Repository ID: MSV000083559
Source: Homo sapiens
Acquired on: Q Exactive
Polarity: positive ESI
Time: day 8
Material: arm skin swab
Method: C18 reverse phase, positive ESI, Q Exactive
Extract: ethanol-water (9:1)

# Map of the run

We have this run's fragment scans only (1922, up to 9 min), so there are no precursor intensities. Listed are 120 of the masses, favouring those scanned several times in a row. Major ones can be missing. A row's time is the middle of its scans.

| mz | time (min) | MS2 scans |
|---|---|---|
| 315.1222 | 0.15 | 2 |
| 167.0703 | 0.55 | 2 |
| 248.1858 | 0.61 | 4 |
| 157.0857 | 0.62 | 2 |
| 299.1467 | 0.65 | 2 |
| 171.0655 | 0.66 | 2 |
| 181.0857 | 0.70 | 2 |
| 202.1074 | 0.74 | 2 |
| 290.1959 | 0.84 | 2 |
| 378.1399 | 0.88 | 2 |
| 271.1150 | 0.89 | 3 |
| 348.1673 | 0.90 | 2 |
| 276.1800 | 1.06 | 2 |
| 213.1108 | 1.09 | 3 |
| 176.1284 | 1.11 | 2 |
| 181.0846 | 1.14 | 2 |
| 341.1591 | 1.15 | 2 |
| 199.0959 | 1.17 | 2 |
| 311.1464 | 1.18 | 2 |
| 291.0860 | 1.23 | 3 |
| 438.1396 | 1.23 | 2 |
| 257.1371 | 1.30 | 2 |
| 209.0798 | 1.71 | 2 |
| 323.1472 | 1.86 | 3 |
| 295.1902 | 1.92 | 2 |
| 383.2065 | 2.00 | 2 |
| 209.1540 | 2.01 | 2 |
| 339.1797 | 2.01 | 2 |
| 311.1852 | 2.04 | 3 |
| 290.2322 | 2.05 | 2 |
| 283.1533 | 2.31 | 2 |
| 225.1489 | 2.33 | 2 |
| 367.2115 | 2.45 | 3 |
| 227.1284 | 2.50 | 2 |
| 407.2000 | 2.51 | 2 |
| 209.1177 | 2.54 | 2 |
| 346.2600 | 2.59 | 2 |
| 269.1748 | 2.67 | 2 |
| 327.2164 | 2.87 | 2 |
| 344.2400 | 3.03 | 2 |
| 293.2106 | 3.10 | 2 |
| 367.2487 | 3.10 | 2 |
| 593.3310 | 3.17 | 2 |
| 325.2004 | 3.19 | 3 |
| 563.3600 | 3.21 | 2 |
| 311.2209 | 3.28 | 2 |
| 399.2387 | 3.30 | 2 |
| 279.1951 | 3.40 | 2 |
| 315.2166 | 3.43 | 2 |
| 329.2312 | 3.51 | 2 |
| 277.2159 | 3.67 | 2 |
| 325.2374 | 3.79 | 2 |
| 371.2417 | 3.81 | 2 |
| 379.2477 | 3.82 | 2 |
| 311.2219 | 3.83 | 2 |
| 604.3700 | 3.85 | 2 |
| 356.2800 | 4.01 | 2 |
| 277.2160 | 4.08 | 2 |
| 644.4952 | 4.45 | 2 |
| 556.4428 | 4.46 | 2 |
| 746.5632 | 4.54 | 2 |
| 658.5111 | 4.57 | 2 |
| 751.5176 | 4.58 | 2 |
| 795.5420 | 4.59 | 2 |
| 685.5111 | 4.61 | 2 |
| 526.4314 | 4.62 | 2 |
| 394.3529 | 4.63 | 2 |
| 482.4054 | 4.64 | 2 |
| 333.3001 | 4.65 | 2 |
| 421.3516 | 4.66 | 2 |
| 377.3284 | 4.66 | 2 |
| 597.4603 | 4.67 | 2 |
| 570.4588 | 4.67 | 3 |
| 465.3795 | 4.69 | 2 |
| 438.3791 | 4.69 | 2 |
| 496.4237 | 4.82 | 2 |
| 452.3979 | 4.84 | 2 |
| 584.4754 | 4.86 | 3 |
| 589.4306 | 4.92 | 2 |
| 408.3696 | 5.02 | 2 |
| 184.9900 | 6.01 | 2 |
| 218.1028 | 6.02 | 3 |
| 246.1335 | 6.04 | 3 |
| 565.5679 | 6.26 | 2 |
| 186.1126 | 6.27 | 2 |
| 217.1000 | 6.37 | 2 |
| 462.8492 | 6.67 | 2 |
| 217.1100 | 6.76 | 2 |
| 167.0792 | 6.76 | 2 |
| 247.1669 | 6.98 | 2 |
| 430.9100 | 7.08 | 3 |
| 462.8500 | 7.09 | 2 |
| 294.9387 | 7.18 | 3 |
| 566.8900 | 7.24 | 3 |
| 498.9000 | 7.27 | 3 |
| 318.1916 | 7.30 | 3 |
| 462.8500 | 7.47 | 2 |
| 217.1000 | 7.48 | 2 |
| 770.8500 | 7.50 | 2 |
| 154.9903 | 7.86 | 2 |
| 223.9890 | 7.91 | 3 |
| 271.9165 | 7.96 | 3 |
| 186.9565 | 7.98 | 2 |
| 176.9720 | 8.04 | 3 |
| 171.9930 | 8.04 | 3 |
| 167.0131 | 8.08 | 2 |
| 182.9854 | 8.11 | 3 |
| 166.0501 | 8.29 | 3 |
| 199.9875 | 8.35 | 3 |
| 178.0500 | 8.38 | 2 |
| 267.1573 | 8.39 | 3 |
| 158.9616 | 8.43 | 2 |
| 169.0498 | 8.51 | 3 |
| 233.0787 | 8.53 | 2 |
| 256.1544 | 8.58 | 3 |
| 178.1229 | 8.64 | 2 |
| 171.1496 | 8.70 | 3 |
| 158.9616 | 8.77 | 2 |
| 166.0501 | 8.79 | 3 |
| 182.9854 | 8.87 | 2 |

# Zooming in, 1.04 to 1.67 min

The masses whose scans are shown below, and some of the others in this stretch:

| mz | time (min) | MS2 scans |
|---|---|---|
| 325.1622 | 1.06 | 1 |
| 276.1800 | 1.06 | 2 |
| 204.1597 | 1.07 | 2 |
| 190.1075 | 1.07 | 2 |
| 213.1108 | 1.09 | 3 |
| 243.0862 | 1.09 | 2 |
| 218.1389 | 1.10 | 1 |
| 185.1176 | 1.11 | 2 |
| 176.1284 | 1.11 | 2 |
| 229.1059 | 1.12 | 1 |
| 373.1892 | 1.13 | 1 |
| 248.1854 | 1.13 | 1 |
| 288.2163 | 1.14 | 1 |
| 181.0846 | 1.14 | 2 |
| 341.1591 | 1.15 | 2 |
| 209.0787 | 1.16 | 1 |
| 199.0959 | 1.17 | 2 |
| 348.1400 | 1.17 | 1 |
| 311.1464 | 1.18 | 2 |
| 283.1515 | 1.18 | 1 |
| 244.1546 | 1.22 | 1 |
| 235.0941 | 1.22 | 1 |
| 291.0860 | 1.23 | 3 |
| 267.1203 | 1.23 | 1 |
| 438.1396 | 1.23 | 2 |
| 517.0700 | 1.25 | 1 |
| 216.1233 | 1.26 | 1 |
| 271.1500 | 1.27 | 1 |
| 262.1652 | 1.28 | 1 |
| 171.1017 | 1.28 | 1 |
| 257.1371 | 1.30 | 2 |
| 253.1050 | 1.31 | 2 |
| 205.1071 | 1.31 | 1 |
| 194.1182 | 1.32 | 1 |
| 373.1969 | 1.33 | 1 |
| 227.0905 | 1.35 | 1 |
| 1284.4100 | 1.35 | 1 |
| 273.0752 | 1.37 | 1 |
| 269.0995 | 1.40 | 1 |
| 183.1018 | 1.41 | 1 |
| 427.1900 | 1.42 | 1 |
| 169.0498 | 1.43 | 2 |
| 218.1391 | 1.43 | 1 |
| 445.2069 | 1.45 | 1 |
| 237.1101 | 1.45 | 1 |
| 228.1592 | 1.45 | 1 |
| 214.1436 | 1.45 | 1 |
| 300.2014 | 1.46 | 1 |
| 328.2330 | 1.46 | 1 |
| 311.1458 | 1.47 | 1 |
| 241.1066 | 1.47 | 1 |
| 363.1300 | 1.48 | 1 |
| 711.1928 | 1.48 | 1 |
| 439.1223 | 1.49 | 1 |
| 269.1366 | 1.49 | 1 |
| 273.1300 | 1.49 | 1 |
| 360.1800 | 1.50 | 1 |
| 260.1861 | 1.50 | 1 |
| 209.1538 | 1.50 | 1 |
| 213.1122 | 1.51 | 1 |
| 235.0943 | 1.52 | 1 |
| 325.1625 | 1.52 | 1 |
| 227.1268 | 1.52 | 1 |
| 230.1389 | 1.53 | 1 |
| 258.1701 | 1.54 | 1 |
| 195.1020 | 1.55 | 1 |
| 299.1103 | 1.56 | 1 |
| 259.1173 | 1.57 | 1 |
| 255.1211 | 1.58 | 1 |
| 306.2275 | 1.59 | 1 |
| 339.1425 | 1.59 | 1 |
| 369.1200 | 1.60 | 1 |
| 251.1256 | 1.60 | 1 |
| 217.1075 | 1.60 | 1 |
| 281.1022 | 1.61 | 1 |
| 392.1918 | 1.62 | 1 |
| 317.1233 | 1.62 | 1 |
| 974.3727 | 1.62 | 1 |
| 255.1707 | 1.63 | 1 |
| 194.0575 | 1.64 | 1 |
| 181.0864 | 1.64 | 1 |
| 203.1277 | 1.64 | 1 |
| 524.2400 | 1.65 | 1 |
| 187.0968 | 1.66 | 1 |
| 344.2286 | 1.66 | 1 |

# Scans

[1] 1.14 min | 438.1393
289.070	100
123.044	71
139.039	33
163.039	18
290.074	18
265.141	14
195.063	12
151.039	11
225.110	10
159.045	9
C20H24NO10+; most likely C20H20O10 as [M+NH4]+. No structure assigned. (p = 0.96).
Peak formulas, by exact mass: 123.044 C7H7O2+; 139.039 C7H7O3+; 151.039 C8H7O3+; 159.045 C10H7O2+; 163.039 C9H7O3+; 289.070 C15H13O6+

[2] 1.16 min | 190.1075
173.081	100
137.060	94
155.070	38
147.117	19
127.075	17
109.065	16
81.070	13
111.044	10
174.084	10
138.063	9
C8H16NO4+; most likely C8H12O4 as [M+NH4]+. No structure assigned. (p = 0.95).
Peak formulas, by exact mass: 81.070 C6H9+; 109.065 C7H9O+; 111.044 C6H7O2+; 127.075 C7H11O2+ (loss of CH5NO2); 137.060 C8H9O2+ (loss of 2 H2O + NH3); 155.070 C8H11O3+ (loss of H2O + NH3); 173.081 C8H13O4+ (loss of NH3)

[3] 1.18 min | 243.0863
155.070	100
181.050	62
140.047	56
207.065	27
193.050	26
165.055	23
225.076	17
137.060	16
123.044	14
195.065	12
C11H15O6+; most likely C11H14O6 as [M+H]+. No structure assigned. (p = 0.99). Class: Organooxygen compounds.
Candidates for C11H14O6 [M+H]+, with the chance of each: 2,3-dihydroxy-1-(4-hydroxy-3,5-dimethoxyphenyl)propan-1-one, COc1cc(C(=O)C(O)CO)cc(OC)c1O, p=0.48; methyl 2-hydroxy-2-(4-hydroxy-3,5-dimethoxyphenyl)acetate, COC(=O)C(O)c1cc(OC)c(O)c(OC)c1, p=0.04; something else, p=0.48
Peak formulas, by exact mass: 123.044 C7H7O2+; 137.060 C8H9O2+; 140.047 C7H8O3+•; 155.070 C8H11O3+ (loss of C3H4O3); 165.055 C9H9O3+ (loss of C2H6O3); 181.050 C9H9O4+ (loss of C2H6O2); 193.050 C10H9O4+; 195.065 C10H11O4+ (loss of CH4O2); 207.065 C11H11O4+ (loss of 2 H2O); 225.076 C11H13O5+ (loss of H2O)

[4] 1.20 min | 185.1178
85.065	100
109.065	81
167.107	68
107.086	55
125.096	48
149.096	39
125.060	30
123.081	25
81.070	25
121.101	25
The ion is C10H17O3+. (p = 0.99).
Peak formulas, by exact mass: 81.070 C6H9+; 85.065 C5H9O+; 107.086 C8H11+ (loss of C2H6O3); 109.065 C7H9O+ (loss of C3H8O2); 125.060 C7H9O2+ (loss of C3H8O); 149.096 C10H13O+ (loss of 2 H2O); 167.107 C10H15O2+ (loss of H2O)

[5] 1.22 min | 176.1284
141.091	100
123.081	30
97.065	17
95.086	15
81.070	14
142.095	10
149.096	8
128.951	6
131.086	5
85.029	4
C8H18NO3+; most likely C8H14O3 as [M+NH4]+. No structure assigned. (p = 0.96).
Peak formulas, by exact mass: 81.070 C6H9+; 85.029 C4H5O2+; 95.086 C7H11+; 97.065 C6H9O+; 141.091 C8H13O2+ (loss of H2O + NH3)

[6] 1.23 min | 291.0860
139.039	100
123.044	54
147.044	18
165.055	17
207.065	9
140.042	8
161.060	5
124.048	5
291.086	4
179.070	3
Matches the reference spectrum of epicatechin. Formula C15H14O6, ion [M+H]+, structure c1cc(O)c(O)cc1C1Oc2cc(O)cc(O)c2CC1O. Alternative with the same formula: 3`,4,4`,5,7-Pentahydroxyflavan (Oc1cc(O)c2c(c1)OC(c1ccc(O)c(O)c1)CC2O). (Flavonoids).
Peak formulas, by exact mass: 123.044 C7H7O2+; 139.039 C7H7O3+; 147.044 C9H7O2+; 161.060 C10H9O2+; 165.055 C9H9O3+; 179.070 C10H11O3+; 207.065 C11H11O4+ (loss of C4H4O2); 291.086 precursor

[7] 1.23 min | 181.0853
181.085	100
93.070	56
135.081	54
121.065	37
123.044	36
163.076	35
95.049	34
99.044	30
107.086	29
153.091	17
Comes out with scan 5, and together they fit one molecule, C8H14O3, as [M+NH4]+ there and [M+Na]+ here. Without that clue: The ion is C10H13O3+. (p = 1.00).
Peak formulas, by exact mass: 93.070 C7H9+ (loss of C3H4O3); 95.049 C6H7O+ (loss of C4H6O2); 99.044 C5H7O2+ (loss of C5H6O); 107.086 C8H11+ (loss of C2H2O3); 121.065 C8H9O+ (loss of C2H4O2); 123.044 C7H7O2+ (loss of C3H6O); 153.091 C9H13O2+ (loss of CO); 163.076 C10H11O2+ (loss of H2O); 181.085 precursor

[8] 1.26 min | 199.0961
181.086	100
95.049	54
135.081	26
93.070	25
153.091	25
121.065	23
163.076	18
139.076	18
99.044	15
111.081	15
The ion is C10H15O4+. (p = 1.00).
Peak formulas, by exact mass: 93.070 C7H9+; 95.049 C6H7O+; 99.044 C5H7O2+; 111.081 C7H11O+ (loss of C3H4O3); 121.065 C8H9O+ (loss of C2H6O3); 139.076 C8H11O2+ (loss of C2H4O2); 153.091 C9H13O2+ (loss of CH2O2); 163.076 C10H11O2+ (loss of 2 H2O); 181.086 C10H13O3+ (loss of H2O)

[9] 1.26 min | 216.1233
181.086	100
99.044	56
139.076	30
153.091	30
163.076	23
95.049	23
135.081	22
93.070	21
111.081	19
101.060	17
C10H18NO4+; most likely C10H14O4 as [M+NH4]+. No structure assigned. (p = 1.00).
Candidates for C10H14O4 [M+NH4]+, with the chance of each: 1-(2-methyl-5-oxooxolan-2-yl)pentane-1,4-dione, CC(=O)CCC(=O)C1(C)CCC(=O)O1, p=0.23; CC1C2OC3(C)CC(=O)C1CC3(O)O2, p=0.03; something else, p=0.74
Peak formulas, by exact mass: 93.070 C7H9+; 95.049 C6H7O+; 99.044 C5H7O2+; 101.060 C5H9O2+; 111.081 C7H11O+; 139.076 C8H11O2+ (loss of C2H7NO2); 153.091 C9H13O2+ (loss of CH5NO2); 163.076 C10H11O2+ (loss of 2 H2O + NH3); 181.086 C10H13O3+ (loss of H2O + NH3)

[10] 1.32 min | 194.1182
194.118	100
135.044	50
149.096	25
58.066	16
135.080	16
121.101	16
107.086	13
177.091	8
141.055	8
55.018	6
The ion is C11H16NO2+. (p = 1.00).
Peak formulas, by exact mass: 55.018 C3H3O+; 107.086 C8H11+ (loss of C3H5NO2); 135.044 C8H7O2+ (loss of C3H9N); 149.096 C10H13O+ (loss of CH3NO); 177.091 C11H13O2+ (loss of NH3); 194.118 precursor

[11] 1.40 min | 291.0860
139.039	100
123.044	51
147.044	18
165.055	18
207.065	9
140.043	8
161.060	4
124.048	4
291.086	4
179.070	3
Neutral formula C15H14O6 ([M+H]+); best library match epicatechin, SMILES O1c2cc(O)cc(O)c2CC(O)C1c1ccc(O)c(O)c1. Alternative with the same formula: 3`,4,4`,5,7-Pentahydroxyflavan (Oc1cc(O)c2c(c1)OC(c1ccc(O)c(O)c1)CC2O). (Flavonoids).
Peak formulas, by exact mass: 123.044 C7H7O2+; 139.039 C7H7O3+; 147.044 C9H7O2+; 161.060 C10H9O2+; 165.055 C9H9O3+; 179.070 C10H11O3+; 207.065 C11H11O4+ (loss of C4H4O2); 291.086 precursor

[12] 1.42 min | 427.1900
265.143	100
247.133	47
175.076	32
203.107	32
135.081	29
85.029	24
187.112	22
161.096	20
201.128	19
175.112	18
Small ions: 85.029 C4H5O2+. Candidate ion formulas, none certain: C28H27O4+ 0.48. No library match.

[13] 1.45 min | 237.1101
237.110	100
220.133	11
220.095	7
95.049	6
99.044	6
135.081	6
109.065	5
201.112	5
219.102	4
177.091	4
C11H18NaO4+; most likely C11H18O4 as [M+Na]+. No structure assigned. This scan alone may not settle the call. (p = 0.80).
Peak formulas, by exact mass: 95.049 C6H7O+; 99.044 C5H7O2+; 109.065 C7H9O+; 177.091 C11H13O2+; 201.112 C10H17O4+ (loss of CHNa); 237.110 precursor

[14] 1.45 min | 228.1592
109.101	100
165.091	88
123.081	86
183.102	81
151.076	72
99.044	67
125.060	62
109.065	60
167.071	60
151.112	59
C12H22NO3+; most likely C12H18O3 as [M+NH4]+. No structure assigned. (p = 0.77).
Peak formulas, by exact mass: 99.044 C5H7O2+; 109.065 C7H9O+; 109.101 C8H13+; 125.060 C7H9O2+; 151.076 C9H11O2+; 151.112 C10H15O+ (loss of C2H7NO2); 165.091 C10H13O2+; 183.102 C10H15O3+ (loss of C2H7N)

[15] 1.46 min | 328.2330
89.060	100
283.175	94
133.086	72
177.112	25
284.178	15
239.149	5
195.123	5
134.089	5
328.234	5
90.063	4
[M+NH4]+ of C14H30O7; best candidate, uncertain: CCOCCOCCOCCOCCOCCOCCO. (p = 0.63). Class: Organooxygen compounds.
Candidates for C14H30O7 [M+NH4]+, with the chance of each: CCOCCOCCOCCOCCOCCOCCO, p=0.63; something else, p=0.37
Peak formulas, by exact mass: 89.060 C4H9O2+; 133.086 C6H13O3+; 177.112 C8H17O4+; 195.123 C8H19O5+; 239.149 C10H23O6+ (loss of C4H11NO); 283.175 C12H27O7+ (loss of C2H7N); 328.234 precursor

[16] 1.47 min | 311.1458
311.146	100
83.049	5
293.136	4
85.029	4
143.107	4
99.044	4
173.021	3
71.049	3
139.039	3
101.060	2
Losses from the precursor: H2O to 293.136. Candidate ion formulas, none certain: C11H23N2O8+ 0.70. The first would be C11H22N2O8 as [M+H]+. Under C11H23N2O8+: assigned ions: 293.136 C11H21N2O7+, 143.107 C8H15O2+, 139.039 C7H7O3+, 101.060 C5H9O2+, 99.044 C5H7O2+, 85.029 C4H5O2+, 83.049 C5H7O+, 71.049 C4H7O+. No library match.

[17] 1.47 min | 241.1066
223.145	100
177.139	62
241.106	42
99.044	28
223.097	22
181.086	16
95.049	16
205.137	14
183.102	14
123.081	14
The ion is C12H17O5+. This scan alone may not settle the call.

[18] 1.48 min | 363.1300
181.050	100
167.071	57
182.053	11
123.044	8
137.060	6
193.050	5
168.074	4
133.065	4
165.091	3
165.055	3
C15H23O10+; most likely C15H22O10 as [M+H]+. No structure assigned. (p = 0.83).
Candidates for C15H22O10 [M+H]+, with the chance of each: 2,3,4,5,6-pentahydroxyhexyl 4-hydroxy-3,5-dimethoxybenzoate, COc1cc(C(=O)OCC(O)C(O)C(O)C(O)CO)cc(OC)c1O, p=0.49; COc1cc(C(=O)C(O)C(O)C(O)C(O)C(O)CO)cc(OC)c1O (in silico), p=0.04; something else, p=0.47
Peak formulas, by exact mass: 123.044 C7H7O2+; 137.060 C8H9O2+; 167.071 C9H11O3+; 181.050 C9H9O4+; 193.050 C10H9O4+

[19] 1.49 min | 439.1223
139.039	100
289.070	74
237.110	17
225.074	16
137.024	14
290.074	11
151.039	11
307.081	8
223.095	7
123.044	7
Candidate ion formulas, none certain: C14H24N4O10P+ 0.12. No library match.

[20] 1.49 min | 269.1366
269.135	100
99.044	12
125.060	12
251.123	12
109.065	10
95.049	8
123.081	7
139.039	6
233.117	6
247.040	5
Formula: undetermined. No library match.

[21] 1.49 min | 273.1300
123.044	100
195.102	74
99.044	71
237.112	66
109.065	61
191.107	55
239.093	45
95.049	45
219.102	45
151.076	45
Best ion formula, uncertain: C11H22NaO6+. This ion alone may not settle the call. (p = 0.90).
Peak formulas, by exact mass: 95.049 C6H7O+; 99.044 C5H7O2+; 109.065 C7H9O+; 123.044 C7H7O2+; 151.076 C9H11O2+; 195.102 C11H15O3+

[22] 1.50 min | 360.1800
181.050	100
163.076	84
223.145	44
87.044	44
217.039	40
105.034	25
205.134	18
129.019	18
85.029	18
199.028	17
Best ion formula, uncertain: C20H26NO5+. (p = 0.56).
Candidates for C20H22O5 [M+NH4]+, with the chance of each: Di(propylene glycol) dibenzoate, CC(COCC(C)OC(=O)c1ccccc1)OC(=O)c1ccccc1, p=0.20; something else, p=0.80
Peak formulas, by exact mass: 85.029 C4H5O2+; 87.044 C4H7O2+; 105.034 C7H5O+; 129.019 C5H5O4+; 163.076 C10H11O2+; 181.050 C9H9O4+; 217.039 C11H7NO4+•

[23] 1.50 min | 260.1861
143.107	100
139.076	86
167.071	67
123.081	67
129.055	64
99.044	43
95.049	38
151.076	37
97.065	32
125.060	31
The ion is C13H26NO4+. This scan alone may not settle the call. (p = 0.95).
Peak formulas, by exact mass: 95.049 C6H7O+; 97.065 C6H9O+; 99.044 C5H7O2+; 125.060 C7H9O2+; 129.055 C6H9O3+; 139.076 C8H11O2+; 143.107 C8H15O2+

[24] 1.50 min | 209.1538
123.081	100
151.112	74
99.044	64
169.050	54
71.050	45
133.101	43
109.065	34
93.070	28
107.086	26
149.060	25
C13H21O2+; most likely C13H20O2 as [M+H]+. No structure assigned. (p = 0.77).
Candidates for C13H20O2 [M+H]+, with the chance of each: CC(=O)C=CC12OC1(C)CCCC2(C)C, p=0.12; 3,5,5-trimethyl-4-(3-oxobutyl)cyclohex-2-en-1-one, CC(=O)CCC1C(C)=CC(=O)CC1(C)C, p=0.09; something else, p=0.79
Peak formulas, by exact mass: 71.050 C4H7O+; 93.070 C7H9+; 99.044 C5H7O2+; 107.086 C8H11+; 109.065 C7H9O+; 133.101 C10H13+ (loss of C3H8O2); 151.112 C10H15O+ (loss of C3H6O)

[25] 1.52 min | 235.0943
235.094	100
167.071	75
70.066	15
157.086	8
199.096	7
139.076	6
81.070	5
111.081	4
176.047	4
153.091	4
Small ions: 81.070 C6H9+, 70.066 C4H8N+. Formula: undetermined. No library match.

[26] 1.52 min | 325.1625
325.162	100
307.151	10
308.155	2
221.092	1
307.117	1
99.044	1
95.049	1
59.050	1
C15H26NaO6+; most likely C15H26O6 as [M+Na]+. No structure assigned. (p = 0.84).
Peak formulas, by exact mass: 59.050 C3H7O+; 95.049 C6H7O+; 99.044 C5H7O2+; 307.151 C15H24NaO5+ (loss of H2O); 325.162 precursor

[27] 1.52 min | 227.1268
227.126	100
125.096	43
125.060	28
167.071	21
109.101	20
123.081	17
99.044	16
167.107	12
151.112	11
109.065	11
Candidate ion formulas, none certain: C12H19O4+ 0.84. Under C12H19O4+: fragment formulas: 167.107 C10H15O2+, 167.071 C9H11O3+, 151.112 C10H15O+, 125.060 C7H9O2+, 109.101 C8H13+, 109.065 C7H9O+, 99.044 C5H7O2+. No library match.

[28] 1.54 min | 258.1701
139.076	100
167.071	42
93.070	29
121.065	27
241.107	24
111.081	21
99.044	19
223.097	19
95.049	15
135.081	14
C13H24NO4+; most likely C13H20O4 as [M+NH4]+. No structure assigned. (p = 0.86).
Peak formulas, by exact mass: 93.070 C7H9+; 95.049 C6H7O+; 99.044 C5H7O2+; 111.081 C7H11O+; 121.065 C8H9O+; 139.076 C8H11O2+

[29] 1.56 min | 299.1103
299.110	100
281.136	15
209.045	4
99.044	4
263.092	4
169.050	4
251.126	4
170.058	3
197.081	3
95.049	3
Formula: undetermined. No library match.

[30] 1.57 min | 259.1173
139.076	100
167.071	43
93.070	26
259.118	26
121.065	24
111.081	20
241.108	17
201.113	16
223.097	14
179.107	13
Best ion formula, uncertain: C12H19O6+. (p = 0.77).
Peak formulas, by exact mass: 93.070 C7H9+; 111.081 C7H11O+; 121.065 C8H9O+; 139.076 C8H11O2+; 167.071 C9H11O3+ (loss of C3H8O3); 179.107 C11H15O2+ (loss of CH4O4); 201.113 C10H17O4+ (loss of C2H2O2); 223.097 C12H15O4+ (loss of 2 H2O); 241.108 C12H17O5+ (loss of H2O); 259.118 precursor

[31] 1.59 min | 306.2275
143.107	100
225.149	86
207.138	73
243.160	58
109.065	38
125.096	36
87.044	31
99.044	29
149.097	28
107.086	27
C15H32NO5+; most likely C15H28O5 as [M+NH4]+. No structure assigned. (p = 0.74).
Peak formulas, by exact mass: 87.044 C4H7O2+; 99.044 C5H7O2+; 107.086 C8H11+; 109.065 C7H9O+; 143.107 C8H15O2+; 149.097 C10H13O+; 207.138 C13H19O2+; 225.149 C13H21O3+; 243.160 C13H23O4+

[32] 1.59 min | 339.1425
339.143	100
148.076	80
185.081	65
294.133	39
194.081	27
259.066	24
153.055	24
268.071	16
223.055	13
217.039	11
Best ion formula, uncertain: C15H24NaO7+. This scan alone may not settle the call.

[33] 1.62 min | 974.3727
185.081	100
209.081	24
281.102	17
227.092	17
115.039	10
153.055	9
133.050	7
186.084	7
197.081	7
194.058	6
Best ion formula, uncertain: C40H64NO26+. (p = 0.67).
Peak formulas, by exact mass: 115.039 C5H7O3+; 133.050 C5H9O4+; 153.055 C8H9O3+; 185.081 C9H13O4+; 197.081 C10H13O4+; 209.081 C11H13O4+; 227.092 C11H15O5+; 281.102 C14H17O6+

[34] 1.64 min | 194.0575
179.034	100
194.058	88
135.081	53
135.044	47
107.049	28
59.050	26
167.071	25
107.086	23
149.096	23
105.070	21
Small ions: 59.050 C3H7O+. Formula: undetermined. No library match.

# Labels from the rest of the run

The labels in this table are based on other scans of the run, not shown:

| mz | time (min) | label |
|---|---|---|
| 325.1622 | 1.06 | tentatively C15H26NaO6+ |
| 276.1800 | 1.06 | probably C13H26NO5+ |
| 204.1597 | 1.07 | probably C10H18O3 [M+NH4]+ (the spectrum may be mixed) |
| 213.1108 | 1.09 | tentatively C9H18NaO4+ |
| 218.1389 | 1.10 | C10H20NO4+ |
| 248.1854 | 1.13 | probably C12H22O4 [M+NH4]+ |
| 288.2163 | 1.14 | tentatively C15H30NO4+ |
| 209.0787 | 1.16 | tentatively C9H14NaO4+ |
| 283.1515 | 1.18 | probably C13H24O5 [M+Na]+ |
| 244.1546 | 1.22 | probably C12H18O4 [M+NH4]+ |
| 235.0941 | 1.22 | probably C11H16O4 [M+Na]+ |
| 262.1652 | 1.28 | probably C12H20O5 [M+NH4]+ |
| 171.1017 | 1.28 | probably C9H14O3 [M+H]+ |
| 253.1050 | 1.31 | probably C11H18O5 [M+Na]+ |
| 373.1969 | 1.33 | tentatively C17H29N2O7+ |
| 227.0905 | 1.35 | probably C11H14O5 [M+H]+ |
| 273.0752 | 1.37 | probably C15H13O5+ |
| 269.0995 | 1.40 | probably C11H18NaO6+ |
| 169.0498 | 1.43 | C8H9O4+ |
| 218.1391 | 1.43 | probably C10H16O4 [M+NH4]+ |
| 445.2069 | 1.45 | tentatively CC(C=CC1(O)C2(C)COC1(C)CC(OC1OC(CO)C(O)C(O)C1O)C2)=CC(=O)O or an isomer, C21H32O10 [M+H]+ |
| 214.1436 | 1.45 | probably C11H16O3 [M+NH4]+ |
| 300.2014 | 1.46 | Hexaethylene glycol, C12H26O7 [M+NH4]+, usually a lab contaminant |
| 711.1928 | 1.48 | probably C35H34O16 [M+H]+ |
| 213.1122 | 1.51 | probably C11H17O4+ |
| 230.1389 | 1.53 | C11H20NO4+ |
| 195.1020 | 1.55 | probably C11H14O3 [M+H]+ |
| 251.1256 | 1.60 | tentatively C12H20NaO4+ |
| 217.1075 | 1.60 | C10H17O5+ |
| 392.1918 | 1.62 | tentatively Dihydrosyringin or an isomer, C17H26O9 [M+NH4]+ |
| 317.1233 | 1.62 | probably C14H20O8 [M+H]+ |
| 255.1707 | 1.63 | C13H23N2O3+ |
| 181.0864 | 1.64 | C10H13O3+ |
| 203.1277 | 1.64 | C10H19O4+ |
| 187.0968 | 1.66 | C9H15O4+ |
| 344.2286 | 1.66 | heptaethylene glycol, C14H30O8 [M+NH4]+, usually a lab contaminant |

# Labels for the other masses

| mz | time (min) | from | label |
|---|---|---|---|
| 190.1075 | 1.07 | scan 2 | probably C8H12O4 [M+NH4]+ |
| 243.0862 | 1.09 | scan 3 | probably C11H14O6 [M+H]+ |
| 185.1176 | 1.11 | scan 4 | C10H17O3+ |
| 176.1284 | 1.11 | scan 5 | probably C8H14O3 [M+NH4]+ |
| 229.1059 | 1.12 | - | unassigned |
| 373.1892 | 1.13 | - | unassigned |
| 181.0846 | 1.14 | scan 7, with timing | C10H13O3+, though it may just be [M+Na]+ of the molecule that gives 176.1284 (C8H14O3) |
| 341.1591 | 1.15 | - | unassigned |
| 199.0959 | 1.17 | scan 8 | C10H15O4+ |
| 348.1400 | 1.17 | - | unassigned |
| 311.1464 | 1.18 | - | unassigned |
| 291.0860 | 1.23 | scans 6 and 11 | putatively epicatechin or an isomer, C15H14O6 [M+H]+ |
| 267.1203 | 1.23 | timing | probably [M+Na]+ of the molecule that gives 262.1652 (C12H20O5) |
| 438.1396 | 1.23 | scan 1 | probably C20H20O10 [M+NH4]+ |
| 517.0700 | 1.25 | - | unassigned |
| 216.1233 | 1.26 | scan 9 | probably C10H14O4 [M+NH4]+ |
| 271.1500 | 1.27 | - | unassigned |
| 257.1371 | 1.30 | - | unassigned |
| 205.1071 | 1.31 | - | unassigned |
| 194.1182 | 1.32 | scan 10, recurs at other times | C11H16NO2+ (perhaps background, or a peak's tail) |
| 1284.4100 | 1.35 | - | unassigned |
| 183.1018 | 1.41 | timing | probably [M+H-H2O]+ of the molecule that gives 218.1391 (C10H16O4) |
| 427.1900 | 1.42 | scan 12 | unassigned |
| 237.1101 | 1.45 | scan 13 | probably C11H18O4 [M+Na]+ |
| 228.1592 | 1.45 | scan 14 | probably C12H18O3 [M+NH4]+ |
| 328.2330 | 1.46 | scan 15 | tentatively CCOCCOCCOCCOCCOCCOCCO, C14H30O7 [M+NH4]+, usually a lab contaminant |
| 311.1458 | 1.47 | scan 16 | unassigned |
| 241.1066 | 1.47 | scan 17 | probably C12H17O5+ |
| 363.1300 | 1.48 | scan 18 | probably C15H22O10 [M+H]+ |
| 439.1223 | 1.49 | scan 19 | unassigned |
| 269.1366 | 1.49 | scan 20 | unassigned |
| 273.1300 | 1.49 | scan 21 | tentatively C11H22NaO6+ |
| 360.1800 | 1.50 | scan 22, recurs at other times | tentatively C20H26NO5+ (perhaps background, or a peak's tail) |
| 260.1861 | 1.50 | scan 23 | probably C13H26NO4+ |
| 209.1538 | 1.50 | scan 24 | probably C13H20O2 [M+H]+ |
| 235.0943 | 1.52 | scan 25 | unassigned |
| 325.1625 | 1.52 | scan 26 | probably C15H26O6 [M+Na]+ |
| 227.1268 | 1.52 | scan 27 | unassigned |
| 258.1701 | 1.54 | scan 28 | probably C13H20O4 [M+NH4]+ |
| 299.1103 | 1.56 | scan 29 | unassigned |
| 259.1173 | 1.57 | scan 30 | tentatively C12H19O6+ |
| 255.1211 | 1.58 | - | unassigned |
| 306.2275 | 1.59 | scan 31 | probably C15H28O5 [M+NH4]+ |
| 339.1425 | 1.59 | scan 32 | tentatively C15H24NaO7+ |
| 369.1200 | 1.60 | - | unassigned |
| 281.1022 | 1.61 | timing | probably [M+H-2H2O]+ of the molecule that gives 317.1233 (C14H20O8) |
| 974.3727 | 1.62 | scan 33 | tentatively C40H64NO26+ |
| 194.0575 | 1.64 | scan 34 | unassigned |
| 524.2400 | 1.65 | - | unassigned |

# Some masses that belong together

- At 1.28 min, 2 masses probably come from one molecule, C12H20O5: 262.1652 [M+NH4]+ and 267.1203 [M+Na]+.
- At 1.43 min, 2 masses probably come from one molecule, C10H16O4: 218.1391 [M+NH4]+ and 183.1018 [M+H-H2O]+.
- At 1.62 min, 2 masses probably come from one molecule, C14H20O8: 317.1233 [M+H]+ and 281.1022 [M+H-2H2O]+.